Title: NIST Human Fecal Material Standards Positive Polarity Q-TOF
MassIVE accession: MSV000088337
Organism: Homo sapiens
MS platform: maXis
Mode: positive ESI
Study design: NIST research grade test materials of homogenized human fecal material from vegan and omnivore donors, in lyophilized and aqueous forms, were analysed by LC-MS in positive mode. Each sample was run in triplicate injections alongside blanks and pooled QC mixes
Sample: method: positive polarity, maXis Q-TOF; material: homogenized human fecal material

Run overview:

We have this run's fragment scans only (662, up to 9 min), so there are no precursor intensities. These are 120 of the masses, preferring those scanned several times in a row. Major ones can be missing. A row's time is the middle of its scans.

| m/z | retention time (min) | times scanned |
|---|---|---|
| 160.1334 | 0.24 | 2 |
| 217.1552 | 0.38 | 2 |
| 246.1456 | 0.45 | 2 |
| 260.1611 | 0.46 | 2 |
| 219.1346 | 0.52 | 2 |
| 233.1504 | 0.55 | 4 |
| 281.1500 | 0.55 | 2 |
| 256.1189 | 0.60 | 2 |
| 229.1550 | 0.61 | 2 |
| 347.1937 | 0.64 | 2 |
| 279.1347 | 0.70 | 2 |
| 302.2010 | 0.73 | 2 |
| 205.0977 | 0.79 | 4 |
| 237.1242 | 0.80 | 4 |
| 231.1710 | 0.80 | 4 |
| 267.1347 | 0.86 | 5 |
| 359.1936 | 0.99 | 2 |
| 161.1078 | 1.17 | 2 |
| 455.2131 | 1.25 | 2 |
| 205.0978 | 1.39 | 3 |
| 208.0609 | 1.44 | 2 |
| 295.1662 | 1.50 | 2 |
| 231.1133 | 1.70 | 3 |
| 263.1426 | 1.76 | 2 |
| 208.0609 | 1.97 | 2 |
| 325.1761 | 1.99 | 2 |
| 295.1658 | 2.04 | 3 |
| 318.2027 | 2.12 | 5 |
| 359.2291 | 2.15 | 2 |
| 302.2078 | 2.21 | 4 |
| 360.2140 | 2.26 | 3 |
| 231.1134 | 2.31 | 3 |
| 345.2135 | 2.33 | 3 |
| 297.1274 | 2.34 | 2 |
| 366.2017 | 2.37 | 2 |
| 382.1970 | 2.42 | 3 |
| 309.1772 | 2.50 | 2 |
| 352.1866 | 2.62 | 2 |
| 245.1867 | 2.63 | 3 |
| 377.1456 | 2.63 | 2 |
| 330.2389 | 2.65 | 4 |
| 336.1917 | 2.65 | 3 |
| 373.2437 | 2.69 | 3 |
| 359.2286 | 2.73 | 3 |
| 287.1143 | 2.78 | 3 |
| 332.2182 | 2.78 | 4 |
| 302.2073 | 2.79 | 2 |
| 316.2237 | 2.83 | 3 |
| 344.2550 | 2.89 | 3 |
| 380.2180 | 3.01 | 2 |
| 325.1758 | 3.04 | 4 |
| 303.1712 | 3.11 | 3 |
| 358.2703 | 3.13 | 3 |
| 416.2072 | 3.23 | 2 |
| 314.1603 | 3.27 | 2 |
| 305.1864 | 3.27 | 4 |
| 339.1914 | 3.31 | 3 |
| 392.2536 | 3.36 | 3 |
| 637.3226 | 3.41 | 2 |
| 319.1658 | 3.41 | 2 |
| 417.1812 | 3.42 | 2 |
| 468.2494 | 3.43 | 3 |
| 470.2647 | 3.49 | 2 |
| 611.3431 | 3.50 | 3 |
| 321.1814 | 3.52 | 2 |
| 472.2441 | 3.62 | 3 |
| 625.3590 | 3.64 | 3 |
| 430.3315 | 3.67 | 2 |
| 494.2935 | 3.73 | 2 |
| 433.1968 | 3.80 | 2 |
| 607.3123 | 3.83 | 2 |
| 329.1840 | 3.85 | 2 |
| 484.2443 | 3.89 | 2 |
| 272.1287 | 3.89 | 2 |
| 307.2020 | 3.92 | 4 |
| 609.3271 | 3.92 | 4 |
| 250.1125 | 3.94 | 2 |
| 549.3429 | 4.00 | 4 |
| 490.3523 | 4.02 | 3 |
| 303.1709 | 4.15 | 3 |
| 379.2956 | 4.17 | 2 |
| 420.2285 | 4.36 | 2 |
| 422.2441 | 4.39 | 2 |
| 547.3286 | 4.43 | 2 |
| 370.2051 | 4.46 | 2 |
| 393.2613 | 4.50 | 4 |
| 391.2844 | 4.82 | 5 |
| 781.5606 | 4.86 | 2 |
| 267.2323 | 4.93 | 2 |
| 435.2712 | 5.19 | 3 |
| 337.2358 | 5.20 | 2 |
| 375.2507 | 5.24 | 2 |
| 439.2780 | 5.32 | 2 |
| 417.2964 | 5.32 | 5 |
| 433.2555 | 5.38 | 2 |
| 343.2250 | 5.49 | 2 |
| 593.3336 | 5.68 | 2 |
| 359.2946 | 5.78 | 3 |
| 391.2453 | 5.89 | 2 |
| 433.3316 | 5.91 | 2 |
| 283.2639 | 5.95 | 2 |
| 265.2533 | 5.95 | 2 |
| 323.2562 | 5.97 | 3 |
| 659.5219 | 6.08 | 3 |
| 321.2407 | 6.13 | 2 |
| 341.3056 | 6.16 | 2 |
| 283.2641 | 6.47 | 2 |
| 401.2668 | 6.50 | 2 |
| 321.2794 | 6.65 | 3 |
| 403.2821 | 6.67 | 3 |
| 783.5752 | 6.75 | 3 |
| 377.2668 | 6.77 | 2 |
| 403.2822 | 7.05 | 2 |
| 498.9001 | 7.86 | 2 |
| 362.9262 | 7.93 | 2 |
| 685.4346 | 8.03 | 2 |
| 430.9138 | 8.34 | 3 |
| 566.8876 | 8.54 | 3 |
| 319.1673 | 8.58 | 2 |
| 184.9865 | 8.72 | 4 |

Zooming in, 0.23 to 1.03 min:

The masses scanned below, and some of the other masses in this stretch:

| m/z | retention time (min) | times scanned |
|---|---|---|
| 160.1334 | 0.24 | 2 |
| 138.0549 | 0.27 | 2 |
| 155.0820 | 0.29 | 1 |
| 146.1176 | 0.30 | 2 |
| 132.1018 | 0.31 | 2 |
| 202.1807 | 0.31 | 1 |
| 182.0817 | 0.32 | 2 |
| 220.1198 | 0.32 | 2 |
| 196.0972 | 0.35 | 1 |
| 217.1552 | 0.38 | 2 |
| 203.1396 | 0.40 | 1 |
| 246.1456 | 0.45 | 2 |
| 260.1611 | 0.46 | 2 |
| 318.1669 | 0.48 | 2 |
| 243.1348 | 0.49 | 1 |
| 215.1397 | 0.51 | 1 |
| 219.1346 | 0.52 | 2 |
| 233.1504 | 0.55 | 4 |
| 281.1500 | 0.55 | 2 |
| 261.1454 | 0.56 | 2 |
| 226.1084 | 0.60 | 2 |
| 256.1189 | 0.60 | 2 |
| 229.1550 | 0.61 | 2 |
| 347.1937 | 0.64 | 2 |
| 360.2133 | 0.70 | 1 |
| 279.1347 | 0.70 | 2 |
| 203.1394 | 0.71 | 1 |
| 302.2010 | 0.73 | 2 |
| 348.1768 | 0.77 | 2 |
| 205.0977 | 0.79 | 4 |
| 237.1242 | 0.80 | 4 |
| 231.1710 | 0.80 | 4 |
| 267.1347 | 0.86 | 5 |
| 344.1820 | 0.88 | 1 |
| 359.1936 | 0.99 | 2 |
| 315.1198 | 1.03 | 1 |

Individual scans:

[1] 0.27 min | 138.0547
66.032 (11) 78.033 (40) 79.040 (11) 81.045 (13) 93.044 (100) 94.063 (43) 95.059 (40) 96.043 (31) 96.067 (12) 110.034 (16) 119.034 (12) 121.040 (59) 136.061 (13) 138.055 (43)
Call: Ion formula probably C7H8NO2+. A better scan would help confirm this. Much of the strong signal is not assigned to this ion.

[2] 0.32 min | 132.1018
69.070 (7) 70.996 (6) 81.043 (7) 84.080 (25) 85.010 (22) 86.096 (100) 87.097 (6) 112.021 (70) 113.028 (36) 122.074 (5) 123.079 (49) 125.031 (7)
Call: C6H14NO2+; most likely C6H13NO2 as [M+H]+. No structure assigned. Much of the strong signal is not assigned to this ion.

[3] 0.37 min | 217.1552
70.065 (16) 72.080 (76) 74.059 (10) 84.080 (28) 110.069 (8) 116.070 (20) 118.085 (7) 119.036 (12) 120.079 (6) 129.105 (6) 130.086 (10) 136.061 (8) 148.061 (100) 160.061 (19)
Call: C10H21N2O3+; most likely C10H20N2O3 as [M+H]+. No structure assigned.
Peaks:
70.065 C4H8N+
72.080 C4H10N+
74.059 C3H8NO+
84.080 C5H10N+
116.070 C5H10NO2+
118.085 C5H12NO2+ (loss of C5H9NO)
130.086 C6H12NO2+ (loss of C4H9NO)

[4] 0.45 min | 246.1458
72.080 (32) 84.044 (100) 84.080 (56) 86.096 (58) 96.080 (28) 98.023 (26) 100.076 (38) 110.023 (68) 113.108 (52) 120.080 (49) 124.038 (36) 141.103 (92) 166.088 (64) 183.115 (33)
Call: [M+H]+ of C10H19N3O4; a weak lead is Asn-Leu, CC(C)CC(NC(=O)C(N)CC(N)=O)C(=O)O or something close to it. Likely class: Carboxylic acids and derivatives.
Peaks:
72.080 C4H10N+
84.044 C4H6NO+
84.080 C5H10N+
86.096 C5H12N+
96.080 C6H10N+
98.023 C4H4NO2+
100.076 C5H10NO+
110.023 C5H4NO2+
113.108 C6H13N2+
124.038 C6H6NO2+
141.103 C7H13N2O+

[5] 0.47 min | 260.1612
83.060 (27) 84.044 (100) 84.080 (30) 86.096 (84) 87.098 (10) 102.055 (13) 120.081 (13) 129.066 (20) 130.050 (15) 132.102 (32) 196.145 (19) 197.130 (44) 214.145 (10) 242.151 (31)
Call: [M+H]+ of C11H21N3O4; a weak lead is Gln-Leu, CC(C)CC(NC(=O)C(N)CCC(N)=O)C(=O)O or something close to it.
Peaks:
83.060 C4H7N2+
84.044 C4H6NO+
84.080 C5H10N+
86.096 C5H12N+
102.055 C4H8NO2+
129.066 C5H9N2O2+
130.050 C5H8NO3+
132.102 C6H14NO2+
196.145 C10H18N3O+ (loss of CH2O2 + H2O)
242.151 C11H20N3O3+ (loss of H2O)

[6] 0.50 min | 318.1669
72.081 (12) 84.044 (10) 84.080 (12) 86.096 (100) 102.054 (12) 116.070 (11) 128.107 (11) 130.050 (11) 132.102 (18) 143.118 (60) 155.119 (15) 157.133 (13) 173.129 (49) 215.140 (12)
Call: C13H24N3O6+; most likely C13H23N3O6 as [M+H]+. No structure assigned.
Peaks:
72.081 C4H10N+
84.044 C4H6NO+
86.096 C5H12N+
102.054 C4H8NO2+
116.070 C5H10NO2+
128.107 C7H14NO+
130.050 C5H8NO3+
132.102 C6H14NO2+
143.118 C7H15N2O+
155.119 C8H15N2O+
157.133 C8H17N2O+
173.129 C8H17N2O2+
215.140 C10H19N2O3+

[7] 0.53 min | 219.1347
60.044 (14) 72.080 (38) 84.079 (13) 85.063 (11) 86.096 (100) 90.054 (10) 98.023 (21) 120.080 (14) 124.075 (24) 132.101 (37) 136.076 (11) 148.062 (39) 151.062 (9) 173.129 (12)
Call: C9H19N2O4+; most likely C9H18N2O4 as [M+H]+. No structure assigned.
Structure candidates for C9H18N2O4 [M+H]+, most likely first:
0.18 Serylleucine, CC(C)CC(NC(=O)C(N)CO)C(=O)O
0.09 Ser-Ile, CCC(C)C(NC(=O)C(N)CO)C(=O)O
0.03 Leu-Ser, CC(C)CC(N)C(=O)NC(CO)C(=O)O
0.70 other
Peaks:
60.044 C2H6NO+
72.080 C4H10N+
86.096 C5H12N+
90.054 C3H8NO2+
98.023 C4H4NO2+
124.075 C7H10NO+
132.101 C6H14NO2+ (loss of C3H5NO2)
136.076 C8H10NO+
173.129 C8H17N2O2+ (loss of CH2O2)

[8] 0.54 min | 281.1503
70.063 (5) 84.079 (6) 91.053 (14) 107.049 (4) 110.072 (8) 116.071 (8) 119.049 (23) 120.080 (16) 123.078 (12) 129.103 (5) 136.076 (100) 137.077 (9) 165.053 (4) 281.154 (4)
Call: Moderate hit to Tyrosyl-Valine, CC(C)C(NC(=O)C(N)Cc1ccc(O)cc1)C(=O)O; C14H20N2O4 as [M+H]+. The formula is firmer than the structure.
Peaks:
91.053 C7H7+
116.071 C5H10NO2+
119.049 C8H7O+
136.076 C8H10NO+

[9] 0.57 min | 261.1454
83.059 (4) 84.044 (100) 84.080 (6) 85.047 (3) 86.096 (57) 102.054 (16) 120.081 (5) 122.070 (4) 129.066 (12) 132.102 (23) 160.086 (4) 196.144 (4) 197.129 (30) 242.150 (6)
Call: C11H21N2O5+; most likely C11H20N2O5 as [M+H]+. No structure assigned.
Structure candidates for C11H20N2O5 [M+H]+, most likely first:
0.43 glutamylisoleucine, CCC(C)C(NC(=O)C(N)CCC(=O)O)C(=O)O
0.03 Glu-Leu, CC(C)CC(NC(=O)C(N)CCC(=O)O)C(=O)O
0.03 gamma-Glu-Ile, CCC(C)C(NC(=O)CCC(N)C(=O)O)C(=O)O
0.51 other
Peaks:
84.044 C4H6NO+
84.080 C5H10N+
86.096 C5H12N+
102.054 C4H8NO2+
129.066 C5H9N2O2+
132.102 C6H14NO2+
197.129 C10H17N2O2+ (loss of CH2O2 + H2O)

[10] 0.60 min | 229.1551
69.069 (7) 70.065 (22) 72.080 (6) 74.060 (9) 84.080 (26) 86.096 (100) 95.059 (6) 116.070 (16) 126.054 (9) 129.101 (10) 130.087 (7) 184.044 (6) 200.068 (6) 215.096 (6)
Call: C11H21N2O3+; most likely C11H20N2O3 as [M+H]+. No structure assigned.
Structure candidates for C11H20N2O3 [M+H]+, most likely first:
0.08 Leucylproline, CC(C)CC(N)C(=O)N1CCCC1C(=O)O
0.04 H-Ile-Pro-OH, CCC(C)C(N)C(=O)N1CCCC1C(=O)O
0.88 other
Peaks:
69.069 C5H9+
70.065 C4H8N+
72.080 C4H10N+
74.060 C3H8NO+
86.096 C5H12N+
116.070 C5H10NO2+
126.054 C6H8NO2+
130.087 C6H12NO2+ (loss of C5H9NO)

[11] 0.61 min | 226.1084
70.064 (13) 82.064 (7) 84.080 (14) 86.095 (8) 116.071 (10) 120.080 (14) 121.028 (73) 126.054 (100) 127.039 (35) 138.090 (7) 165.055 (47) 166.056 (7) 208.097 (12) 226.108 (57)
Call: C11H16NO4+; most likely C11H15NO4 as [M+H]+. No structure assigned.
Peaks:
86.095 C5H12N+
116.071 C5H10NO2+
121.028 C7H5O2+
126.054 C6H8NO2+
127.039 C6H7O3+ (loss of C5H9NO)
165.055 C9H9O3+ (loss of C2H7NO)
208.097 C11H14NO3+ (loss of H2O)
226.108 C11H16NO4+ precursor

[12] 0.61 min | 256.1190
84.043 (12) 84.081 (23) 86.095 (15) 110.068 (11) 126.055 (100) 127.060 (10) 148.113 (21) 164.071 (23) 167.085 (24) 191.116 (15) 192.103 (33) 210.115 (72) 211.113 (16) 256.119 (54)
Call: Mass differences fit CH2O2 + H2O to 192.103. Low-mass fragments fit 148.113 C10H14N+, 84.081 C5H10N+. Formula: undetermined. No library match.

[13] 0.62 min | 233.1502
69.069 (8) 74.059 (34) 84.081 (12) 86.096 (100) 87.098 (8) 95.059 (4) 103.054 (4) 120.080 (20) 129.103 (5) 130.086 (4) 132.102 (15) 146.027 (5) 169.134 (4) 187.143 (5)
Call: C10H21N2O4+; most likely C10H20N2O4 as [M+H]+. No structure assigned.
Structure candidates for C10H20N2O4 [M+H]+, most likely first:
0.18 Thr-Ile, CCC(C)C(NC(=O)C(N)C(C)O)C(=O)O
0.06 Threonylleucine, CC(C)CC(NC(=O)C(N)C(C)O)C(=O)O
0.76 other
Peaks:
69.069 C5H9+
74.059 C3H8NO+
84.081 C5H10N+
86.096 C5H12N+
103.054 C8H7+
129.103 C6H13N2O+
132.102 C6H14NO2+
187.143 C9H19N2O2+ (loss of CH2O2)

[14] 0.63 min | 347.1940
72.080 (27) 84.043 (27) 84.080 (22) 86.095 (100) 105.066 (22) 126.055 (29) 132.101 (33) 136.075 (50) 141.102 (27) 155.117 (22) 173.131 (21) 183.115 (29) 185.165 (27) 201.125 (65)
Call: Ion formula probably C14H27N4O6+.
Peaks:
72.080 C4H10N+
84.080 C5H10N+
105.066 C3H9N2O2+
126.055 C6H8NO2+
132.101 C6H14NO2+
136.075 C8H10NO+
141.102 C7H13N2O+
155.117 C8H15N2O+
185.165 C10H21N2O+
201.125 C12H15N3+•

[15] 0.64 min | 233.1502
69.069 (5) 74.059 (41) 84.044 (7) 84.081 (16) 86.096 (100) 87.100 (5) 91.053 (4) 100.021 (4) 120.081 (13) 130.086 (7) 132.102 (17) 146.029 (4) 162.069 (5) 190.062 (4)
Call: C10H21N2O4+; most likely C10H20N2O4 as [M+H]+. No structure assigned.
Structure candidates for C10H20N2O4 [M+H]+, most likely first:
0.18 Thr-Ile, CCC(C)C(NC(=O)C(N)C(C)O)C(=O)O
0.06 Threonylleucine, CC(C)CC(NC(=O)C(N)C(C)O)C(=O)O
0.76 other
Peaks:
69.069 C5H9+
74.059 C3H8NO+
84.044 C4H6NO+
84.081 C5H10N+
86.096 C5H12N+
91.053 C7H7+
130.086 C6H12NO2+
132.102 C6H14NO2+

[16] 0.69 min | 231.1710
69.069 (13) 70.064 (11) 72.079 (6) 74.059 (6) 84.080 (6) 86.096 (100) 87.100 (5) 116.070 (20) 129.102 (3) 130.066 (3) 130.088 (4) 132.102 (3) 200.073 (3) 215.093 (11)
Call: [M+H]+ of C11H22N2O3; a weak lead is H-Ile-Val-OH, CCC(C)C(N)C(=O)NC(C(=O)O)C(C)C or something close to it.
Structure candidates for C11H22N2O3 [M+H]+, most likely first:
0.11 H-Ile-Val-OH, CCC(C)C(N)C(=O)NC(C(=O)O)C(C)C
0.09 Leucylvaline, CC(C)CC(N)C(=O)NC(C(=O)O)C(C)C
0.80 other
Peaks:
69.069 C5H9+
70.064 C4H8N+
74.059 C3H8NO+
86.096 C5H12N+
116.070 C5H10NO2+

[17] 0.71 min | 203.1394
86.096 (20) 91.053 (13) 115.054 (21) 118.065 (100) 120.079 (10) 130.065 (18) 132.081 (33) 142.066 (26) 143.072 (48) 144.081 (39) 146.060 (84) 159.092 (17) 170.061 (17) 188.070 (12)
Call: [M+H]+ of C9H18N2O3; a weak lead is Ala-Leu, CC(C)CC(NC(=O)C(C)N)C(=O)O or something close to it. Much of the strong signal is not assigned to this ion.

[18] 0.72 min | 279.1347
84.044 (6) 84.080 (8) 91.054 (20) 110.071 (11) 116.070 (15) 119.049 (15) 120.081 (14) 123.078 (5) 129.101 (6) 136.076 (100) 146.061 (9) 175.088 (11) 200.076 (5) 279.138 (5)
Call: [M+H]+ of C14H18N2O4; a weak lead is tyrosyl-proline, NC(Cc1ccc(O)cc1)C(=O)N1CCCC1C(=O)O or something close to it. Likely class: Carboxylic acids and derivatives.
Structure candidates for C14H18N2O4 [M+H]+, most likely first:
0.42 tyrosyl-proline, NC(Cc1ccc(O)cc1)C(=O)N1CCCC1C(=O)O
0.03 prolyltyrosine, O=C(O)C(Cc1ccc(O)cc1)NC(=O)C1CCCN1
0.55 other
Peaks:
84.044 C4H6NO+
91.054 C7H7+
116.070 C5H10NO2+
119.049 C8H7O+
136.076 C8H10NO+
146.061 C9H8NO+

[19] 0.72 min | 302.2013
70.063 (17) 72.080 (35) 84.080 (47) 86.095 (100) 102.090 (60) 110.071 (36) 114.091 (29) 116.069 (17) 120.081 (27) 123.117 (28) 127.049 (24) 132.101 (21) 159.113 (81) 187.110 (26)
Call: Low-mass fragments fit 123.117 C9H15+, 86.095 C5H12N+, 84.080 C5H10N+. Formula: undetermined. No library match.

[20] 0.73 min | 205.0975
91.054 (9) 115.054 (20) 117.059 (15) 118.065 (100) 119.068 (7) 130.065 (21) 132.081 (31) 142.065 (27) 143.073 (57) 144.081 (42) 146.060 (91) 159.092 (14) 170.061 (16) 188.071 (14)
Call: Putatively Tryptophan (C11H12N2O2, [M+H]+): NC(Cc1c[nH]c2ccccc12)C(=O)O.
Peaks:
91.054 C7H7+
115.054 C9H7+ (loss of C2H6N2O2)
118.065 C8H8N+ (piece *c1c[nH]c2ccccc12)
130.065 C9H8N+ indolylmethyl (quinolinium)
132.081 C9H10N+ (piece *Cc1c[nH]c2ccccc12)
142.065 C10H8N+ (loss of CH5NO2)
143.073 C10H9N+•
144.081 C10H10N+ (loss of CH3NO2)
146.060 C9H8NO+ (loss of C2H5NO)
159.092 C10H11N2+ tryptophan immonium
170.061 C11H8NO+ (loss of H2O + NH3)
188.071 C11H10NO2+ (loss of NH3)

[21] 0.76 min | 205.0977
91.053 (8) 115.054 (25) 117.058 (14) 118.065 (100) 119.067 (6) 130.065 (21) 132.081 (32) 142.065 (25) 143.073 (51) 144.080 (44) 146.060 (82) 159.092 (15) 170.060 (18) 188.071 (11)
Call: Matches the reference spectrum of Tryptophan. Formula C11H12N2O2, ion [M+H]+, structure NC(Cc1c[nH]c2ccccc12)C(=O)O.
Peaks:
91.053 C7H7+
115.054 C9H7+ (loss of C2H6N2O2)
117.058 C8H7N+•
118.065 C8H8N+ (piece *c1c[nH]c2ccccc12)
130.065 C9H8N+ indolylmethyl (quinolinium)
132.081 C9H10N+ (piece *Cc1c[nH]c2ccccc12)
142.065 C10H8N+ (loss of CH5NO2)
143.073 C10H9N+•
144.080 C10H10N+ (loss of CH3NO2)
146.060 C9H8NO+ (loss of C2H5NO)
159.092 C10H11N2+ tryptophan immonium
170.060 C11H8NO+ (loss of H2O + NH3)
188.071 C11H10NO2+ (loss of NH3)

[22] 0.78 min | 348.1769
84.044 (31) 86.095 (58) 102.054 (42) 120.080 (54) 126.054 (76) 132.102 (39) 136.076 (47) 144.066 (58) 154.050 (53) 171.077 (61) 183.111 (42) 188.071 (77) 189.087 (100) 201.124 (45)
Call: C14H26N3O7+; most likely C14H25N3O7 as [M+H]+. No structure assigned.
Structure candidates for C14H25N3O7 [M+H]+, most likely first:
0.15 Ser-Glu-Ile, CCC(C)C(NC(=O)C(CCC(=O)O)NC(=O)C(N)CO)C(=O)O
0.07 Ser-Glu-Leu, CC(C)CC(NC(=O)C(CCC(=O)O)NC(=O)C(N)CO)C(=O)O
0.78 other
Peaks:
84.044 C4H6NO+
102.054 C4H8NO2+
126.054 C6H8NO2+
132.102 C6H14NO2+
136.076 C8H10NO+
144.066 C6H10NO3+
154.050 C7H8NO3+
171.077 C7H11N2O3+
188.071 C11H10NO2+
189.087 C7H13N2O4+
201.124 C9H17N2O3+

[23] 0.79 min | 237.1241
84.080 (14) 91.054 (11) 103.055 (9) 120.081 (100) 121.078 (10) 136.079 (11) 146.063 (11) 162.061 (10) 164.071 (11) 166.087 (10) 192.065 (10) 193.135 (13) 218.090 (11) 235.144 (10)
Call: C12H17N2O3+; most likely C12H16N2O3 as [M+H]+. No structure assigned.
Structure candidates for C12H16N2O3 [M+H]+, most likely first:
0.15 beta-Ala-Phe, NCCC(=O)NC(Cc1ccccc1)C(=O)O
0.85 other
Peaks:
84.080 C5H10N+
91.054 C7H7+
103.055 C8H7+
164.071 C9H10NO2+ (loss of C3H7NO)
166.087 C9H12NO2+ (loss of C3H5NO)
192.065 C10H10NO3+ (loss of C2H7N)

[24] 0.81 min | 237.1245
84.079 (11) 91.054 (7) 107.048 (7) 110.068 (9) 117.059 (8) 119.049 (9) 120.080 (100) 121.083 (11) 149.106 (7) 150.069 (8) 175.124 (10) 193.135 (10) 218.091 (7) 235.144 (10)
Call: Ion formula C12H17N2O3+; adduct and structure open. A better scan would help confirm this.
Peaks:
91.054 C7H7+
107.048 C7H7O+
119.049 C8H7O+
149.106 C9H13N2+ (loss of C3H4O3)
175.124 C11H15N2+ (loss of CH2O3)

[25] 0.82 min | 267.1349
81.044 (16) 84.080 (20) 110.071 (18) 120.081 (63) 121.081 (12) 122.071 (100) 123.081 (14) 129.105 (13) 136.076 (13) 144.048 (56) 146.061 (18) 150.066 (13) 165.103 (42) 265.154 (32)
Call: Ion formula probably C13H19N2O4+. Much of the strong signal is not assigned to this ion.

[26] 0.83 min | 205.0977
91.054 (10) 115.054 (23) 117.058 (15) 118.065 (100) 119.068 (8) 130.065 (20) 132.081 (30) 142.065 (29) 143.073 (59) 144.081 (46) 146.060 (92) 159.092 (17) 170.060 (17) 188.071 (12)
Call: Putatively Tryptophan (C11H12N2O2, [M+H]+): NC(Cc1c[nH]c2ccccc12)C(=O)O.
Peaks:
91.054 C7H7+
115.054 C9H7+ (loss of C2H6N2O2)
117.058 C8H7N+•
118.065 C8H8N+ (piece *c1c[nH]c2ccccc12)
130.065 C9H8N+ indolylmethyl (quinolinium)
132.081 C9H10N+ (piece *Cc1c[nH]c2ccccc12)
142.065 C10H8N+ (loss of CH5NO2)
143.073 C10H9N+•
144.081 C10H10N+ (loss of CH3NO2)
146.060 C9H8NO+ (loss of C2H5NO)
159.092 C10H11N2+ tryptophan immonium
170.060 C11H8NO+ (loss of H2O + NH3)
188.071 C11H10NO2+ (loss of NH3)

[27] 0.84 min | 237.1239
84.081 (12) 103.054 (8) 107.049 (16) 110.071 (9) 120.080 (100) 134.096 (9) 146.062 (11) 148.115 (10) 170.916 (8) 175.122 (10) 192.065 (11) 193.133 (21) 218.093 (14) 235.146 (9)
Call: C12H17N2O3+; most likely C12H16N2O3 as [M+H]+. No structure assigned.
Peaks:
84.081 C5H10N+
103.054 C8H7+
107.049 C7H7O+
134.096 C9H12N+
175.122 C11H15N2+ (loss of CH2O3)
192.065 C10H10NO3+ (loss of C2H7N)
193.133 C11H17N2O+ (loss of CO2)

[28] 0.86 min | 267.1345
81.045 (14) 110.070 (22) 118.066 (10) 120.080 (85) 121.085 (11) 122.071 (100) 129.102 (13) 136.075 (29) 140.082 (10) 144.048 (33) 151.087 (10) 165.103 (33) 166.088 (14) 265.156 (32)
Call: Ion formula probably C13H19N2O4+.

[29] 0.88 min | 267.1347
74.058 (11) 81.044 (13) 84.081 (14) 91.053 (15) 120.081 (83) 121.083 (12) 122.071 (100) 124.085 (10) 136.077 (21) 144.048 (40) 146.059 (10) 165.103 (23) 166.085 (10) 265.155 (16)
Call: Ion formula probably C13H19N2O4+.

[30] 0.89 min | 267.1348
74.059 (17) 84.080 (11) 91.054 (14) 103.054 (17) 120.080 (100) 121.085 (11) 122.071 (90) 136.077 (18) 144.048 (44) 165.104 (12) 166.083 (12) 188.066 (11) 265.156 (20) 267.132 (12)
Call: [M+H]+ of C13H18N2O4; a weak lead is H-Thr-Phe-OH, CC(O)C(N)C(=O)NC(Cc1ccccc1)C(=O)O or something close to it.

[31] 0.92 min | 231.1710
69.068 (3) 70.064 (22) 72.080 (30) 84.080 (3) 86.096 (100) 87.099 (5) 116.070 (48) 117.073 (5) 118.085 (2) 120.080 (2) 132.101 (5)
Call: [M+H]+ of C11H22N2O3; a weak lead is H-Ile-Val-OH, CCC(C)C(N)C(=O)NC(C(=O)O)C(C)C or something close to it.
Structure candidates for C11H22N2O3 [M+H]+, most likely first:
0.11 H-Ile-Val-OH, CCC(C)C(N)C(=O)NC(C(=O)O)C(C)C
0.09 Leucylvaline, CC(C)CC(N)C(=O)NC(C(=O)O)C(C)C
0.80 other
Peaks:
70.064 C4H8N+
72.080 C4H10N+
86.096 C5H12N+
116.070 C5H10NO2+
132.101 C6H14NO2+ (loss of C5H9NO)

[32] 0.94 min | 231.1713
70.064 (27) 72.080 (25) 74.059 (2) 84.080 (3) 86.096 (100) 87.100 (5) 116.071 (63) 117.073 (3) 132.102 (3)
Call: [M+H]+ of C11H22N2O3; a weak lead is H-Ile-Val-OH, CCC(C)C(N)C(=O)NC(C(=O)O)C(C)C or something close to it. Likely class: Carboxylic acids and derivatives.
Structure candidates for C11H22N2O3 [M+H]+, most likely first:
0.11 H-Ile-Val-OH, CCC(C)C(N)C(=O)NC(C(=O)O)C(C)C
0.09 Leucylvaline, CC(C)CC(N)C(=O)NC(C(=O)O)C(C)C
0.80 other
Peaks:
70.064 C4H8N+
72.080 C4H10N+
86.096 C5H12N+
116.071 C5H10NO2+

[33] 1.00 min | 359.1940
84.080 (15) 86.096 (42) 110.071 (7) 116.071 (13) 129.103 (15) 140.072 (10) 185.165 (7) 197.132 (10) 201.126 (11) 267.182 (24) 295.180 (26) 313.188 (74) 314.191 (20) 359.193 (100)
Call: Mass differences fit CH2O2 to 313.188. Low-mass fragments fit 116.071 C5H10NO2+, 110.071 C5H8N3+, 86.096 C5H12N+, 84.080 C5H10N+. Formula: undetermined. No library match.

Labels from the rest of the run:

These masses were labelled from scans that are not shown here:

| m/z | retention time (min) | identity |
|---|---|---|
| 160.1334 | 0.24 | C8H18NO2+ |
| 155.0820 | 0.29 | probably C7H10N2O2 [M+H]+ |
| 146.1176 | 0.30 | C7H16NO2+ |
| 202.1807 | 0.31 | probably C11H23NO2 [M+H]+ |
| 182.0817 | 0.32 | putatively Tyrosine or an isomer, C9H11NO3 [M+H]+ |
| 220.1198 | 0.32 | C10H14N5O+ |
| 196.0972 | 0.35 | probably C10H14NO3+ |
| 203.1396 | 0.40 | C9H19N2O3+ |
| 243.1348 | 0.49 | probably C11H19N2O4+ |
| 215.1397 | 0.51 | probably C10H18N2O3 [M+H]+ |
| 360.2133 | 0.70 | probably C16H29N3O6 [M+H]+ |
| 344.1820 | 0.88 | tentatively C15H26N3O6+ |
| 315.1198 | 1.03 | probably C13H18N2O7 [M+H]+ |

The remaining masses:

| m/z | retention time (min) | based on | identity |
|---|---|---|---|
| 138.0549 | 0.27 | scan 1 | tentatively C7H8NO2+ (the spectrum may be mixed) |
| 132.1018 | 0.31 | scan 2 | probably C6H13NO2 [M+H]+ (the spectrum may be mixed) |
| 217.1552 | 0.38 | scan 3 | probably C10H20N2O3 [M+H]+ |
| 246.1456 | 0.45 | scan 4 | tentatively Asn-Leu or an isomer, C10H19N3O4 [M+H]+ |
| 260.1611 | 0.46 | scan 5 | tentatively Gln-Leu or an isomer, C11H21N3O4 [M+H]+ |
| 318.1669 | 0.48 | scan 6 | probably C13H23N3O6 [M+H]+ |
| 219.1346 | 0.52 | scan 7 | probably C9H18N2O4 [M+H]+ |
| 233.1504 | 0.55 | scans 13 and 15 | probably C10H20N2O4 [M+H]+ |
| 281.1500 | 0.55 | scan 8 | tentatively Tyrosyl-Valine or an isomer, C14H20N2O4 [M+H]+ |
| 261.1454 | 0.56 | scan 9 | probably C11H20N2O5 [M+H]+ |
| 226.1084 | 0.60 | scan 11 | probably C11H15NO4 [M+H]+ |
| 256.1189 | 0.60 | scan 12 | unlabelled |
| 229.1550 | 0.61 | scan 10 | probably C11H20N2O3 [M+H]+ |
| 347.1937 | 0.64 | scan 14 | tentatively C14H27N4O6+ |
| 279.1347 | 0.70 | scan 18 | tentatively tyrosyl-proline or an isomer, C14H18N2O4 [M+H]+ |
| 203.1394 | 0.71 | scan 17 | tentatively Ala-Leu or an isomer, C9H18N2O3 [M+H]+ (the spectrum may be mixed) |
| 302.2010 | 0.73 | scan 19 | unlabelled |
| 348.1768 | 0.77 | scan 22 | probably C14H25N3O7 [M+H]+ |
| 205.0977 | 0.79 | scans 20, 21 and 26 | putatively Tryptophan, C11H12N2O2 [M+H]+ |
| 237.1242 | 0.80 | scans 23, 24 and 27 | probably C12H16N2O3 [M+H]+ |
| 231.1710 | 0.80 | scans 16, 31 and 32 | tentatively H-Ile-Val-OH or an isomer, C11H22N2O3 [M+H]+ |
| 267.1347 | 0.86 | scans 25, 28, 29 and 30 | tentatively H-Thr-Phe-OH or an isomer, C13H18N2O4 [M+H]+ |
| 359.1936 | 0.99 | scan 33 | unlabelled |